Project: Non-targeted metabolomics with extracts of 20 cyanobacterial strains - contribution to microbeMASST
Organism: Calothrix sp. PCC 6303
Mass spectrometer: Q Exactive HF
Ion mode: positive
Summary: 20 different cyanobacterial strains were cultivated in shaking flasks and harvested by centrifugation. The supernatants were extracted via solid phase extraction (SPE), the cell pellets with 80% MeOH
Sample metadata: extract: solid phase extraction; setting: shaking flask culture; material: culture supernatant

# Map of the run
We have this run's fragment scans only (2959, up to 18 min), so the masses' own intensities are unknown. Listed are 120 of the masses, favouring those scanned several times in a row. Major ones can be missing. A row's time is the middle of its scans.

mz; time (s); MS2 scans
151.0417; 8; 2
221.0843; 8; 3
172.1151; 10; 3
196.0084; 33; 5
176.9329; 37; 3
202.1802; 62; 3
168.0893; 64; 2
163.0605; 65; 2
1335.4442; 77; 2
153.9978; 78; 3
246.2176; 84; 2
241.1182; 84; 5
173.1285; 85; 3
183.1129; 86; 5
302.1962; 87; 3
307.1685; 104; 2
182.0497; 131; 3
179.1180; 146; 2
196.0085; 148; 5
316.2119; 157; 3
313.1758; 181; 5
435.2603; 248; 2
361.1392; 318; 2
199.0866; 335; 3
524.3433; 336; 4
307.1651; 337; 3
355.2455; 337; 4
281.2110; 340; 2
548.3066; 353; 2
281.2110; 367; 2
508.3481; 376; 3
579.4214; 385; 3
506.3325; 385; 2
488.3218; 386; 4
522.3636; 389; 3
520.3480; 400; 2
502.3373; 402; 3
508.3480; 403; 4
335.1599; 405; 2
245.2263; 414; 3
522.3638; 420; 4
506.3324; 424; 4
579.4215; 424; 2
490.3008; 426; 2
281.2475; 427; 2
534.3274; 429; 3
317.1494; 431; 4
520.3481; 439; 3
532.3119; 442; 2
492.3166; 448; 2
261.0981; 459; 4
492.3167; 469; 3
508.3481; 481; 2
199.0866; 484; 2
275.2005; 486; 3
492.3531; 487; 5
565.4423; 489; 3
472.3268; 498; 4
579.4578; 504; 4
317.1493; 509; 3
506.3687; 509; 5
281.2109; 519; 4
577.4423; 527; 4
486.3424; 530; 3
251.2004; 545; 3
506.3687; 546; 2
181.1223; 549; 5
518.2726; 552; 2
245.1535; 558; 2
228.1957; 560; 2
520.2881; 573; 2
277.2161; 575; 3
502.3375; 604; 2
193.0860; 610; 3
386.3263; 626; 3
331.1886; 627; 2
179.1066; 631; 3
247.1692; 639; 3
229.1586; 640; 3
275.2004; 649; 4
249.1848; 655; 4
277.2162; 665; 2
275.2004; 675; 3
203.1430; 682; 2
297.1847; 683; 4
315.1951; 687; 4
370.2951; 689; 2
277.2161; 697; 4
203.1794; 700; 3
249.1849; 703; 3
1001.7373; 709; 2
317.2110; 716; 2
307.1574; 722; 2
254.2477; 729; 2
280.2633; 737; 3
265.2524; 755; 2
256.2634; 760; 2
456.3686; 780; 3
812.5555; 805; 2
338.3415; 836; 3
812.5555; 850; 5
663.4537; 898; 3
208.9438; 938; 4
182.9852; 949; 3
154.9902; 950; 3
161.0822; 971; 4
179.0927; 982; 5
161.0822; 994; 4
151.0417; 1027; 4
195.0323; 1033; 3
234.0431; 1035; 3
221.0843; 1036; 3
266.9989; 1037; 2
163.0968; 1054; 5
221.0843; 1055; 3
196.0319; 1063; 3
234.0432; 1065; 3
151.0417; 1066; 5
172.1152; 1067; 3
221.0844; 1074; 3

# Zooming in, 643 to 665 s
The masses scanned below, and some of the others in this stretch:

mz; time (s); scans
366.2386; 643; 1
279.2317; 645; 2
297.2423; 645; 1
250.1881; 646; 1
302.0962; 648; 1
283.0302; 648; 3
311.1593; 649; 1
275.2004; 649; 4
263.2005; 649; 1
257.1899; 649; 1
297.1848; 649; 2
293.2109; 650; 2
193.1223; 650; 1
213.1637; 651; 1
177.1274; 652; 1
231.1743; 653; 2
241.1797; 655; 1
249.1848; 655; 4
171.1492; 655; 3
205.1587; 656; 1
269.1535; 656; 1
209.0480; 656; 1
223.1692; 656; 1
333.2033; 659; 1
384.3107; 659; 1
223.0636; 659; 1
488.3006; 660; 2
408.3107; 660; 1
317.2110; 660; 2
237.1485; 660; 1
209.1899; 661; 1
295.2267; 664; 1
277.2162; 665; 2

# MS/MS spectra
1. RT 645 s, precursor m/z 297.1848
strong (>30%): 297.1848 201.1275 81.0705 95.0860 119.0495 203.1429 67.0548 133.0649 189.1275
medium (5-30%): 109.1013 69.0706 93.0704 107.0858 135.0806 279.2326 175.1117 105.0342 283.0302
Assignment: Ion formula C20H25O2+; adduct and structure open. (p = 1.00).
Assigned peaks:
  67.0548 C5H7+
  69.0706 C5H9+
  81.0705 C6H9+
  93.0704 C7H9+
  95.0860 C7H11+
  105.0342 C7H5O+
  107.0858 C8H11+
  109.1013 C8H13+
  119.0495 C8H7O+
  133.0649 C9H9O+
  135.0806 C9H11O+
  175.1117 C12H15O+
  189.1275 C13H17O+
  201.1275 C14H17O+ (loss of C6H8O)
  203.1429 C14H19O+ (loss of C6H6O)
  297.1848 C20H25O2+ (precursor)

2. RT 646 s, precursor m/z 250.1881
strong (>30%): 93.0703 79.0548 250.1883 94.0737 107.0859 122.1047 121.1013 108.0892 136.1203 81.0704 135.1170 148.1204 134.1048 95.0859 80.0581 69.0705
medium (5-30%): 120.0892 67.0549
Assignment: Ion formula C16H25O2+; adduct and structure open. What was isolated is the M+1 isotope of that ion. (p = 0.94)

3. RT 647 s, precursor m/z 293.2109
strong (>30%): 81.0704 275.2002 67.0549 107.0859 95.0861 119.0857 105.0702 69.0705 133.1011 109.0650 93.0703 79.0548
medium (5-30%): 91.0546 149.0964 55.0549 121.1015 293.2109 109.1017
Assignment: Ion formula C18H29O3+; adduct and structure open. (p = 1.00).
Assigned peaks:
  55.0549 C4H7+
  67.0549 C5H7+
  69.0705 C5H9+
  79.0548 C6H7+
  81.0704 C6H9+
  91.0546 C7H7+
  93.0703 C7H9+
  95.0861 C7H11+
  105.0702 C8H9+
  107.0859 C8H11+
  109.0650 C7H9O+
  109.1017 C8H13+
  119.0857 C9H11+
  121.1015 C9H13+
  133.1011 C10H13+
  149.0964 C10H13O+
  275.2002 C18H27O2+ (loss of H2O)
  293.2109 C18H29O3+ (precursor)

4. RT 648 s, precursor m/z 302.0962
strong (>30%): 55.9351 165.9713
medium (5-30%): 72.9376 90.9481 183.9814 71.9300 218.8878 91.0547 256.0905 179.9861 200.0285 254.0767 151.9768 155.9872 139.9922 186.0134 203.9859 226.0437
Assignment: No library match. No confident formula. Neutral losses: CH2O2 to 256.0905. Fragments with one fitting formula: 91.0547 C7H7+.

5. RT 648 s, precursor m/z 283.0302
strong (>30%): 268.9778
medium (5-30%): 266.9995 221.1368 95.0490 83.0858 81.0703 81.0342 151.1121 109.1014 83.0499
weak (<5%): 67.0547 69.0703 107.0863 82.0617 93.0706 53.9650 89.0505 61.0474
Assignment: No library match. No confident formula. Fragments with one fitting formula: 81.0703 C6H9+.

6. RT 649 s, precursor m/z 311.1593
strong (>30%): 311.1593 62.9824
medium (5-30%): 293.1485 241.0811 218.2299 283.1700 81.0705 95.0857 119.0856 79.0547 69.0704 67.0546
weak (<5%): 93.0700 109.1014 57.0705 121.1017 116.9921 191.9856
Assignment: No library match. No confident formula. Neutral losses: H2O to 293.1485. Fragments with one fitting formula: 121.1017 C9H13+, 119.0856 C9H11+, 109.1014 C8H13+, 95.0857 C7H11+, 93.0700 C7H9+, 81.0705 C6H9+, 79.0547 C6H7+, 69.0704 C5H9+, 67.0546 C5H7+.

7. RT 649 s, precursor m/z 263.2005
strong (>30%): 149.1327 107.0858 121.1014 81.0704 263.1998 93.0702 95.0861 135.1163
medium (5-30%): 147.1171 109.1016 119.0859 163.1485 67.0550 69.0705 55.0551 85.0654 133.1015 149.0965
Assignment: Ion formula C17H27O2+; adduct and structure open. (p = 1.00).
Assigned peaks:
  55.0551 C4H7+
  67.0550 C5H7+
  69.0705 C5H9+
  81.0704 C6H9+
  85.0654 C5H9O+
  93.0702 C7H9+
  95.0861 C7H11+
  107.0858 C8H11+
  109.1016 C8H13+
  119.0859 C9H11+
  121.1014 C9H13+
  133.1015 C10H13+
  135.1163 C10H15+
  147.1171 C11H15+
  149.0965 C10H13O+
  149.1327 C11H17+
  163.1485 C12H19+
  263.1998 C17H27O2+ (precursor)

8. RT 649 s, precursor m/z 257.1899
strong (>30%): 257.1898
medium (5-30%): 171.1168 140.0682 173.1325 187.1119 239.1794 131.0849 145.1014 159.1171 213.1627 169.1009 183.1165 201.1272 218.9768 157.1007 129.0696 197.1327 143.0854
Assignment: Ion formula C18H25O+; adduct and structure open. (p = 0.99).
Assigned peaks:
  129.0696 C10H9+
  131.0849 C10H11+
  143.0854 C11H11+
  145.1014 C11H13+
  157.1007 C12H13+
  159.1171 C12H15+ (loss of C6H10O)
  169.1009 C13H13+ (loss of C5H12O)
  171.1168 C13H15+ (loss of C5H10O)
  173.1325 C13H17+ (loss of C5H8O)
  183.1165 C14H15+ (loss of C4H10O)
  187.1119 C13H15O+ (loss of C5H10)
  197.1327 C15H17+ (loss of C3H8O)
  201.1272 C14H17O+ (loss of C4H8)
  239.1794 C18H23+ (loss of H2O)
  257.1898 C18H25O+ (precursor)

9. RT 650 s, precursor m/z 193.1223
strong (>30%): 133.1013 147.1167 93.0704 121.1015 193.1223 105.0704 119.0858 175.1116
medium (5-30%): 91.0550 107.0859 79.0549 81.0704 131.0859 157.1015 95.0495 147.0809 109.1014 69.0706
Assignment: [M+H-H2O]+ of C12H18O3, probably Jasmonic acid, CCC=CCC1C(=O)CCC1CC(=O)O. (p = 0.73).
Chance of each structure for C12H18O3 [M+H-H2O]+:
  0.73 Jasmonic acid, CCC=CCC1C(=O)CCC1CC(=O)O
  0.27 not listed
Assigned peaks:
  69.0706 C5H9+ from *CC=CCC
  79.0549 C6H7+
  81.0704 C6H9+
  91.0550 C7H7+
  93.0704 C7H9+
  95.0495 C6H7O+ (loss of C6H10O)
  105.0704 C8H9+ (loss of C4H8O2)
  107.0859 C8H11+ (loss of C4H6O2)
  109.1014 C8H13+ (loss of C4H4O2)
  119.0858 C9H11+ (loss of C3H6O2)
  121.1015 C9H13+ (loss of C3H4O2)
  131.0859 C10H11+ (loss of C2H6O2)
  133.1013 C10H13+ (loss of C2H4O2)
  147.0809 C10H11O+ (loss of C2H6O)
  147.1167 C11H15+ (loss of CH2O2)
  157.1015 C12H13+ (loss of 2 H2O)
  175.1116 C12H15O+ (loss of H2O)
  193.1223 C12H17O2+ (precursor)

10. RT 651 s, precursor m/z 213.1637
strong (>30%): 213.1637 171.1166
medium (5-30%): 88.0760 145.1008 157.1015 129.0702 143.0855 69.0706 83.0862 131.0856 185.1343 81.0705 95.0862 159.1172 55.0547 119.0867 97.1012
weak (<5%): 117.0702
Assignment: Ion formula C16H21+; adduct and structure open. (p = 0.99).
Chance of each structure for C16H22O [M+H-H2O]+:
  0.12 1,1,4a-trimethyl-3,4,9,9a-tetrahydro-2H-fluoren-9-ol, CC1(C)CCCC2(C)c3ccccc3C(O)C12
  0.06 1,4a-dimethyl-2,3,4,9,10,10a-hexahydrophenanthren-1-ol, CC1(O)CCCC2(C)c3ccccc3CCC12
  0.82 not listed
Assigned peaks:
  55.0547 C4H7+
  69.0706 C5H9+
  81.0705 C6H9+
  83.0862 C6H11+
  95.0862 C7H11+
  97.1012 C7H13+
  117.0702 C9H9+ (loss of C7H12)
  119.0867 C9H11+ (loss of C7H10)
  129.0702 C10H9+ (loss of C6H12)
  131.0856 C10H11+ (loss of C6H10)
  143.0855 C11H11+ (loss of C5H10)
  145.1008 C11H13+ (loss of C5H8)
  157.1015 C12H13+ (loss of C4H8)
  159.1172 C12H15+ (loss of C4H6)
  171.1166 C13H15+ (loss of C3H6)
  213.1637 C16H21+ (precursor)

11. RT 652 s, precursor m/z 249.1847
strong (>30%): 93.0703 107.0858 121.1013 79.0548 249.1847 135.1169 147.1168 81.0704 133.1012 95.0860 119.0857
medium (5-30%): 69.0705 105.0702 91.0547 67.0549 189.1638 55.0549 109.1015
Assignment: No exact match. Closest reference: FA 18:3;O ([M+H-H2O]+ 277.2162), shifted by -28.0313 (-C2H4). Ion formula C16H25O2+.
Assigned peaks:
  55.0549 C4H7+
  67.0549 C5H7+
  69.0705 C5H9+
  79.0548 C6H7+
  81.0704 C6H9+
  91.0547 C7H7+
  93.0703 C7H9+
  95.0860 C7H11+
  105.0702 C8H9+
  107.0858 C8H11+
  109.1015 C8H13+
  119.0857 C9H11+
  121.1013 C9H13+
  133.1012 C10H13+
  135.1169 C10H15+
  147.1168 C11H15+
  249.1847 C16H25O2+ (precursor)

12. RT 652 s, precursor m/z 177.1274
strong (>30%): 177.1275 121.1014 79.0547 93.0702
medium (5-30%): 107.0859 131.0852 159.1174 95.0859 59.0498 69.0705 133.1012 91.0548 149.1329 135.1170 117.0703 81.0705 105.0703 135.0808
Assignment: Ion formula C12H17O+; adduct and structure open. (p = 1.00).
Assigned peaks:
  59.0498 C3H7O+
  69.0705 C5H9+
  79.0547 C6H7+ (loss of C6H10O)
  81.0705 C6H9+ (loss of C6H8O)
  91.0548 C7H7+ (loss of C5H10O)
  93.0702 C7H9+ (loss of C5H8O)
  95.0859 C7H11+ (loss of C5H6O)
  105.0703 C8H9+ (loss of C4H8O)
  107.0859 C8H11+ (loss of C4H6O)
  117.0703 C9H9+ (loss of C3H8O)
  121.1014 C9H13+ (loss of C3H4O)
  131.0852 C10H11+ (loss of C2H6O)
  133.1012 C10H13+ (loss of C2H4O)
  135.0808 C9H11O+ (loss of C3H6)
  135.1170 C10H15+ (loss of C2H2O)
  149.1329 C11H17+ (loss of CO)
  159.1174 C12H15+ (loss of H2O)
  177.1275 C12H17O+ (precursor)

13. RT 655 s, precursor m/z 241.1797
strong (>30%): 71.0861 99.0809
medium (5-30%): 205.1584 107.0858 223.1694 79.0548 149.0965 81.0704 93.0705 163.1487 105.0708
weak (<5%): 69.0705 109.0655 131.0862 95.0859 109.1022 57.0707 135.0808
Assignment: A weak lead: FA 14:2;O, C14H24O3, [M+H]+. (p = 0.57).
Assigned peaks:
  57.0707 C4H9+
  69.0705 C5H9+
  71.0861 C5H11+
  79.0548 C6H7+
  81.0704 C6H9+
  93.0705 C7H9+
  95.0859 C7H11+
  99.0809 C6H11O+
  105.0708 C8H9+
  107.0858 C8H11+
  109.0655 C7H9O+
  109.1022 C8H13+
  131.0862 C10H11+
  163.1487 C12H19+ (loss of C2H6O3)
  205.1584 C14H21O+ (loss of 2 H2O)
  223.1694 C14H23O2+ (loss of H2O)

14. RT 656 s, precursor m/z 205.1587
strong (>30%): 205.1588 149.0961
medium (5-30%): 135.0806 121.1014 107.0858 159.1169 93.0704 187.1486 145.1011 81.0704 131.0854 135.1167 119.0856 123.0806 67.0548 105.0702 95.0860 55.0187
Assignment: Comes out with scan 13, and the two masses fit one molecule, C14H24O3, as [M+H]+ there and [M+H-2H2O]+ here. That would make the ion C14H21O+.
Assigned peaks:
  55.0187 C3H3O+
  67.0548 C5H7+
  81.0704 C6H9+
  93.0704 C7H9+
  95.0860 C7H11+
  105.0702 C8H9+
  107.0858 C8H11+ (loss of C6H10O)
  119.0856 C9H11+ (loss of C5H10O)
  121.1014 C9H13+ (loss of C5H8O)
  123.0806 C8H11O+ (loss of C6H10)
  131.0854 C10H11+ (loss of C4H10O)
  135.0806 C9H11O+ (loss of C5H10)
  135.1167 C10H15+ (loss of C4H6O)
  145.1011 C11H13+ (loss of C3H8O)
  149.0961 C10H13O+ (loss of C4H8)
  159.1169 C12H15+ (loss of C2H6O)
  187.1486 C14H19+ (loss of H2O)
  205.1588 C14H21O+ (precursor)

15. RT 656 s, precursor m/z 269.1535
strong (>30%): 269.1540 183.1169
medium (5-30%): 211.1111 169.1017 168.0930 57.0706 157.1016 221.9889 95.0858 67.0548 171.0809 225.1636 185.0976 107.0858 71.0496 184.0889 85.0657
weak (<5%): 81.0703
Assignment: Ion formula C18H21O2+; adduct and structure open. (p = 0.97).
Assigned peaks:
  57.0706 C4H9+
  67.0548 C5H7+
  71.0496 C4H7O+
  81.0703 C6H9+
  85.0657 C5H9O+
  95.0858 C7H11+
  107.0858 C8H11+
  157.1016 C12H13+
  168.0930 C13H12+•
  169.1017 C13H13+
  171.0809 C12H11O+ (loss of C6H10O)
  183.1169 C14H15+ (loss of C4H6O2)
  184.0889 C13H12O+•
  225.1636 C17H21+ (loss of CO2)
  269.1540 C18H21O2+ (precursor)

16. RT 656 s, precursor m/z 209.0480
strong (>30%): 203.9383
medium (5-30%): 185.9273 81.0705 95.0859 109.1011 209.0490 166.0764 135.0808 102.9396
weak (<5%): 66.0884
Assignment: Likely inorganic or metal-containing ion. (p = 0.80)

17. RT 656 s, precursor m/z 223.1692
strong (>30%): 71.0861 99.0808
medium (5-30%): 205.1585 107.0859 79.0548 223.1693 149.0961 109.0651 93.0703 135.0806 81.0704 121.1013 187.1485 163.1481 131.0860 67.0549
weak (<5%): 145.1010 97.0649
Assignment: Appears at about the same time as scan 13, and together they fit one molecule, C14H24O3, as [M+H]+ there and [M+H-H2O]+ here. That would make the ion C14H23O2+.
Assigned peaks:
  67.0549 C5H7+
  71.0861 C5H11+
  79.0548 C6H7+
  81.0704 C6H9+
  93.0703 C7H9+
  97.0649 C6H9O+
  99.0808 C6H11O+
  107.0859 C8H11+
  109.0651 C7H9O+
  121.1013 C9H13+
  135.0806 C9H11O+ (loss of C5H12O)
  145.1010 C11H13+
  149.0961 C10H13O+ (loss of C4H10O)
  163.1481 C12H19+ (loss of C2H4O2)
  187.1485 C14H19+ (loss of 2 H2O)
  205.1585 C14H21O+ (loss of H2O)
  223.1693 C14H23O2+ (precursor)

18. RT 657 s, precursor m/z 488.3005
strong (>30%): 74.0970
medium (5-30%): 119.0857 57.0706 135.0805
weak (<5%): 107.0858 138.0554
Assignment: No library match. Ranked ion formulas (unconfirmed): C28H42NO6+ 0.83. Assuming C28H42NO6+: assigned ions: 135.0805 C9H11O+, 119.0857 C9H11+, 74.0970 C4H12N+, 57.0706 C4H9+.

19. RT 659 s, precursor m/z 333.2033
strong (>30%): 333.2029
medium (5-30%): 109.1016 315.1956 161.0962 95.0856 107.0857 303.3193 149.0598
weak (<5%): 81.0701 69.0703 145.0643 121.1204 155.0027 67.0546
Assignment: Ion formula probably C18H30NaO4+. This ion alone may not settle the call. (p = 0.76).
Assigned peaks:
  67.0546 C5H7+
  69.0703 C5H9+
  81.0701 C6H9+
  95.0856 C7H11+
  107.0857 C8H11+
  109.1016 C8H13+
  145.0643 C10H9O+
  149.0598 C9H9O2+
  161.0962 C11H13O+
  333.2029 C18H30NaO4+ (precursor)

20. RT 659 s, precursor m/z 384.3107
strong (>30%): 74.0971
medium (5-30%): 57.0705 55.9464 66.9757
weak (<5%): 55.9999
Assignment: Ion formula probably C22H42NO4+. (p = 0.88).
Assigned peaks:
  57.0705 C4H9+
  74.0971 C4H12N+

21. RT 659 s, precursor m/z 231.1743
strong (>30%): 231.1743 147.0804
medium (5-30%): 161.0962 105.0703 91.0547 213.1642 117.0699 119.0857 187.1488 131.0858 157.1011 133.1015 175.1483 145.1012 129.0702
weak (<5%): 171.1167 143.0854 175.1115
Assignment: Ion formula C16H23O+; adduct and structure open. (p = 1.00).
Assigned peaks:
  91.0547 C7H7+
  105.0703 C8H9+
  117.0699 C9H9+
  119.0857 C9H11+
  129.0702 C10H9+
  131.0858 C10H11+
  133.1015 C10H13+ (loss of C6H10O)
  143.0854 C11H11+ (loss of C5H12O)
  145.1012 C11H13+ (loss of C5H10O)
  147.0804 C10H11O+ (loss of C6H12)
  157.1011 C12H13+ (loss of C4H10O)
  161.0962 C11H13O+ (loss of C5H10)
  171.1167 C13H15+ (loss of C3H8O)
  175.1115 C12H15O+ (loss of C4H8)
  175.1483 C13H19+ (loss of C3H4O)
  187.1488 C14H19+ (loss of C2H4O)
  213.1642 C16H21+ (loss of H2O)
  231.1743 C16H23O+ (precursor)

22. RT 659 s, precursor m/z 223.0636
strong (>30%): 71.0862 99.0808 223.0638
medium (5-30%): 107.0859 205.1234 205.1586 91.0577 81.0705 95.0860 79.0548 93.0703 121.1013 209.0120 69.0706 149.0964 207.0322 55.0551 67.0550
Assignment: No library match. No confident formula. Fragments with one fitting formula: 107.0859 C8H11+, 99.0808 C6H11O+, 95.0860 C7H11+, 93.0703 C7H9+, 79.0548 C6H7+.

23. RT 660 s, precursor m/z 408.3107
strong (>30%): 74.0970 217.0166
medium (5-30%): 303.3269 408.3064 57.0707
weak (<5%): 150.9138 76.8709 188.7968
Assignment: Ion formula probably C24H42NO4+. (p = 0.68).
Assigned peaks:
  57.0707 C4H9+
  74.0970 C4H12N+

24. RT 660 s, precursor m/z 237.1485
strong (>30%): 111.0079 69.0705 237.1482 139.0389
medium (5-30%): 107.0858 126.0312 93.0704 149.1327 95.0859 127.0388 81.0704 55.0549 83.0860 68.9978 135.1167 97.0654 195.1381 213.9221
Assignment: Ion formula C14H21O3+; adduct and structure open. (p = 1.00).
Chance of each structure for C14H20O3 [M+H]+:
  0.18 4-hydroxy-6-(non-8-en-1-yl)-pyran-2-one, C=CCCCCCCCc1cc(O)cc(=O)o1
  0.82 not listed
Assigned peaks:
  55.0549 C4H7+
  68.9978 C3HO2+
  69.0705 C5H9+
  81.0704 C6H9+
  83.0860 C6H11+
  93.0704 C7H9+
  95.0859 C7H11+
  97.0654 C6H9O+
  107.0858 C8H11+
  111.0079 C5H3O3+
  126.0312 C6H6O3+•
  127.0388 C6H7O3+
  135.1167 C10H15+
  139.0389 C7H7O3+ (loss of C7H14)
  149.1327 C11H17+ (loss of C3H4O3)
  195.1381 C12H19O2+ (loss of C2H2O)
  237.1482 C14H21O3+ (precursor)

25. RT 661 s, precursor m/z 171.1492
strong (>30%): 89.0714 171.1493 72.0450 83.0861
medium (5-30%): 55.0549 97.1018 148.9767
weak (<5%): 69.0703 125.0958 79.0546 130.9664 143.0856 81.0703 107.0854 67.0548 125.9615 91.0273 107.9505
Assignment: Ion C9H19N2O+, likely [M+H]+ of C9H18N2O; structure open. (p = 0.89).
Chance of each structure for C9H18N2O [M+H]+:
  0.28 3-Cyclohexyl-1,1-dimethylurea, CN(C)C(=O)NC1CCCCC1
  0.72 not listed
Assigned peaks:
  55.0549 C4H7+
  69.0703 C5H9+
  72.0450 C3H6NO+ (loss of C6H13N)
  83.0861 C6H11+ (loss of C3H8N2O)
  89.0714 C3H9N2O+ (loss of C6H10)
  97.1018 C7H13+ (loss of C2H6N2O)
  171.1493 C9H19N2O+ (precursor)

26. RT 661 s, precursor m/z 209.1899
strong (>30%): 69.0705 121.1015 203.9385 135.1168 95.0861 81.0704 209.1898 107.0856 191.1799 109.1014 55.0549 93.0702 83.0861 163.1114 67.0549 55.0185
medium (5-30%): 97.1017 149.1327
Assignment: Ion C14H25O+, likely [M+H-H2O]+ of C14H26O2; structure open. (p = 0.86). Likely class: Fatty Acyls.
Assigned peaks:
  55.0185 C3H3O+
  55.0549 C4H7+
  67.0549 C5H7+
  69.0705 C5H9+
  81.0704 C6H9+
  83.0861 C6H11+
  93.0702 C7H9+
  95.0861 C7H11+
  97.1017 C7H13+
  107.0856 C8H11+
  109.1014 C8H13+
  121.1015 C9H13+ (loss of C5H12O)
  135.1168 C10H15+ (loss of C4H10O)
  149.1327 C11H17+ (loss of C3H8O)
  191.1799 C14H23+ (loss of H2O)
  209.1898 C14H25O+ (precursor)

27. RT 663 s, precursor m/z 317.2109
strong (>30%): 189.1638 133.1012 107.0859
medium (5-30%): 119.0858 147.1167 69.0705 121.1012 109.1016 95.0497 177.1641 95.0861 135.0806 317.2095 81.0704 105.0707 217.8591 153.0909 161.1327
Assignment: Ion formula C20H29O3+; adduct and structure open. (p = 1.00).
Assigned peaks:
  69.0705 C5H9+
  81.0704 C6H9+
  95.0497 C6H7O+
  95.0861 C7H11+
  105.0707 C8H9+
  107.0859 C8H11+
  109.1016 C8H13+
  119.0858 C9H11+
  121.1012 C9H13+
  133.1012 C10H13+
  135.0806 C9H11O+
  147.1167 C11H15+
  153.0909 C9H13O2+
  161.1327 C12H17+
  177.1641 C13H21+
  189.1638 C14H21+
  317.2095 C20H29O3+ (precursor)

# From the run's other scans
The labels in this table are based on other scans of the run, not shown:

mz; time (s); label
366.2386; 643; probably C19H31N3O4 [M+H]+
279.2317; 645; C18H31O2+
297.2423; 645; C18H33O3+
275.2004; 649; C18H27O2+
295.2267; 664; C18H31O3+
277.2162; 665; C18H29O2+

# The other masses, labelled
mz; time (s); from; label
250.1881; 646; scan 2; perhaps an isotope peak of C16H25O2+
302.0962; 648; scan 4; not assigned
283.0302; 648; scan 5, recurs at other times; not assigned (perhaps background, or a peak's tail)
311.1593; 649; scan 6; not assigned
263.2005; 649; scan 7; C17H27O2+
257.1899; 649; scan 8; C18H25O+
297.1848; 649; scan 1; C20H25O2+
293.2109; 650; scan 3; C18H29O3+
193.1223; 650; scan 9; likely Jasmonic acid, C12H18O3 [M+H-H2O]+
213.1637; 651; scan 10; C16H21+
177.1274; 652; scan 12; C12H17O+
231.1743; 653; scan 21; C16H23O+
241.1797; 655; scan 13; tentatively FA 14:2;O, C14H24O3 [M+H]+
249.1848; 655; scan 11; C16H25O2+
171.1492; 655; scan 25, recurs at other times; probably C9H18N2O [M+H]+ (perhaps background, or a peak's tail)
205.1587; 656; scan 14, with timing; probably [M+H-2H2O]+ of the molecule that gives 241.1797 (tentatively FA 14:2;O)
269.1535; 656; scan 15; C18H21O2+
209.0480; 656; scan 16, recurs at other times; probably an inorganic or metal-containing ion (perhaps background, or a peak's tail)
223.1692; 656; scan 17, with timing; probably [M+H-H2O]+ of the molecule that gives 241.1797 (tentatively FA 14:2;O)
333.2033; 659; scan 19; tentatively C18H30NaO4+
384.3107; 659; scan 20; tentatively C22H42NO4+
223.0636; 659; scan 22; not assigned
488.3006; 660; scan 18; not assigned
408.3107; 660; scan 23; tentatively C24H42NO4+
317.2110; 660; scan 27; C20H29O3+
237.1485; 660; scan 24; C14H21O3+
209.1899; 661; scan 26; probably C14H26O2 [M+H-H2O]+

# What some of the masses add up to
- At 655 s, 3 masses probably come from one molecule, tentatively FA 14:2;O (C14H24O3): 241.1797 [M+H]+, 223.1692 [M+H-H2O]+ and 205.1587 [M+H-2H2O]+.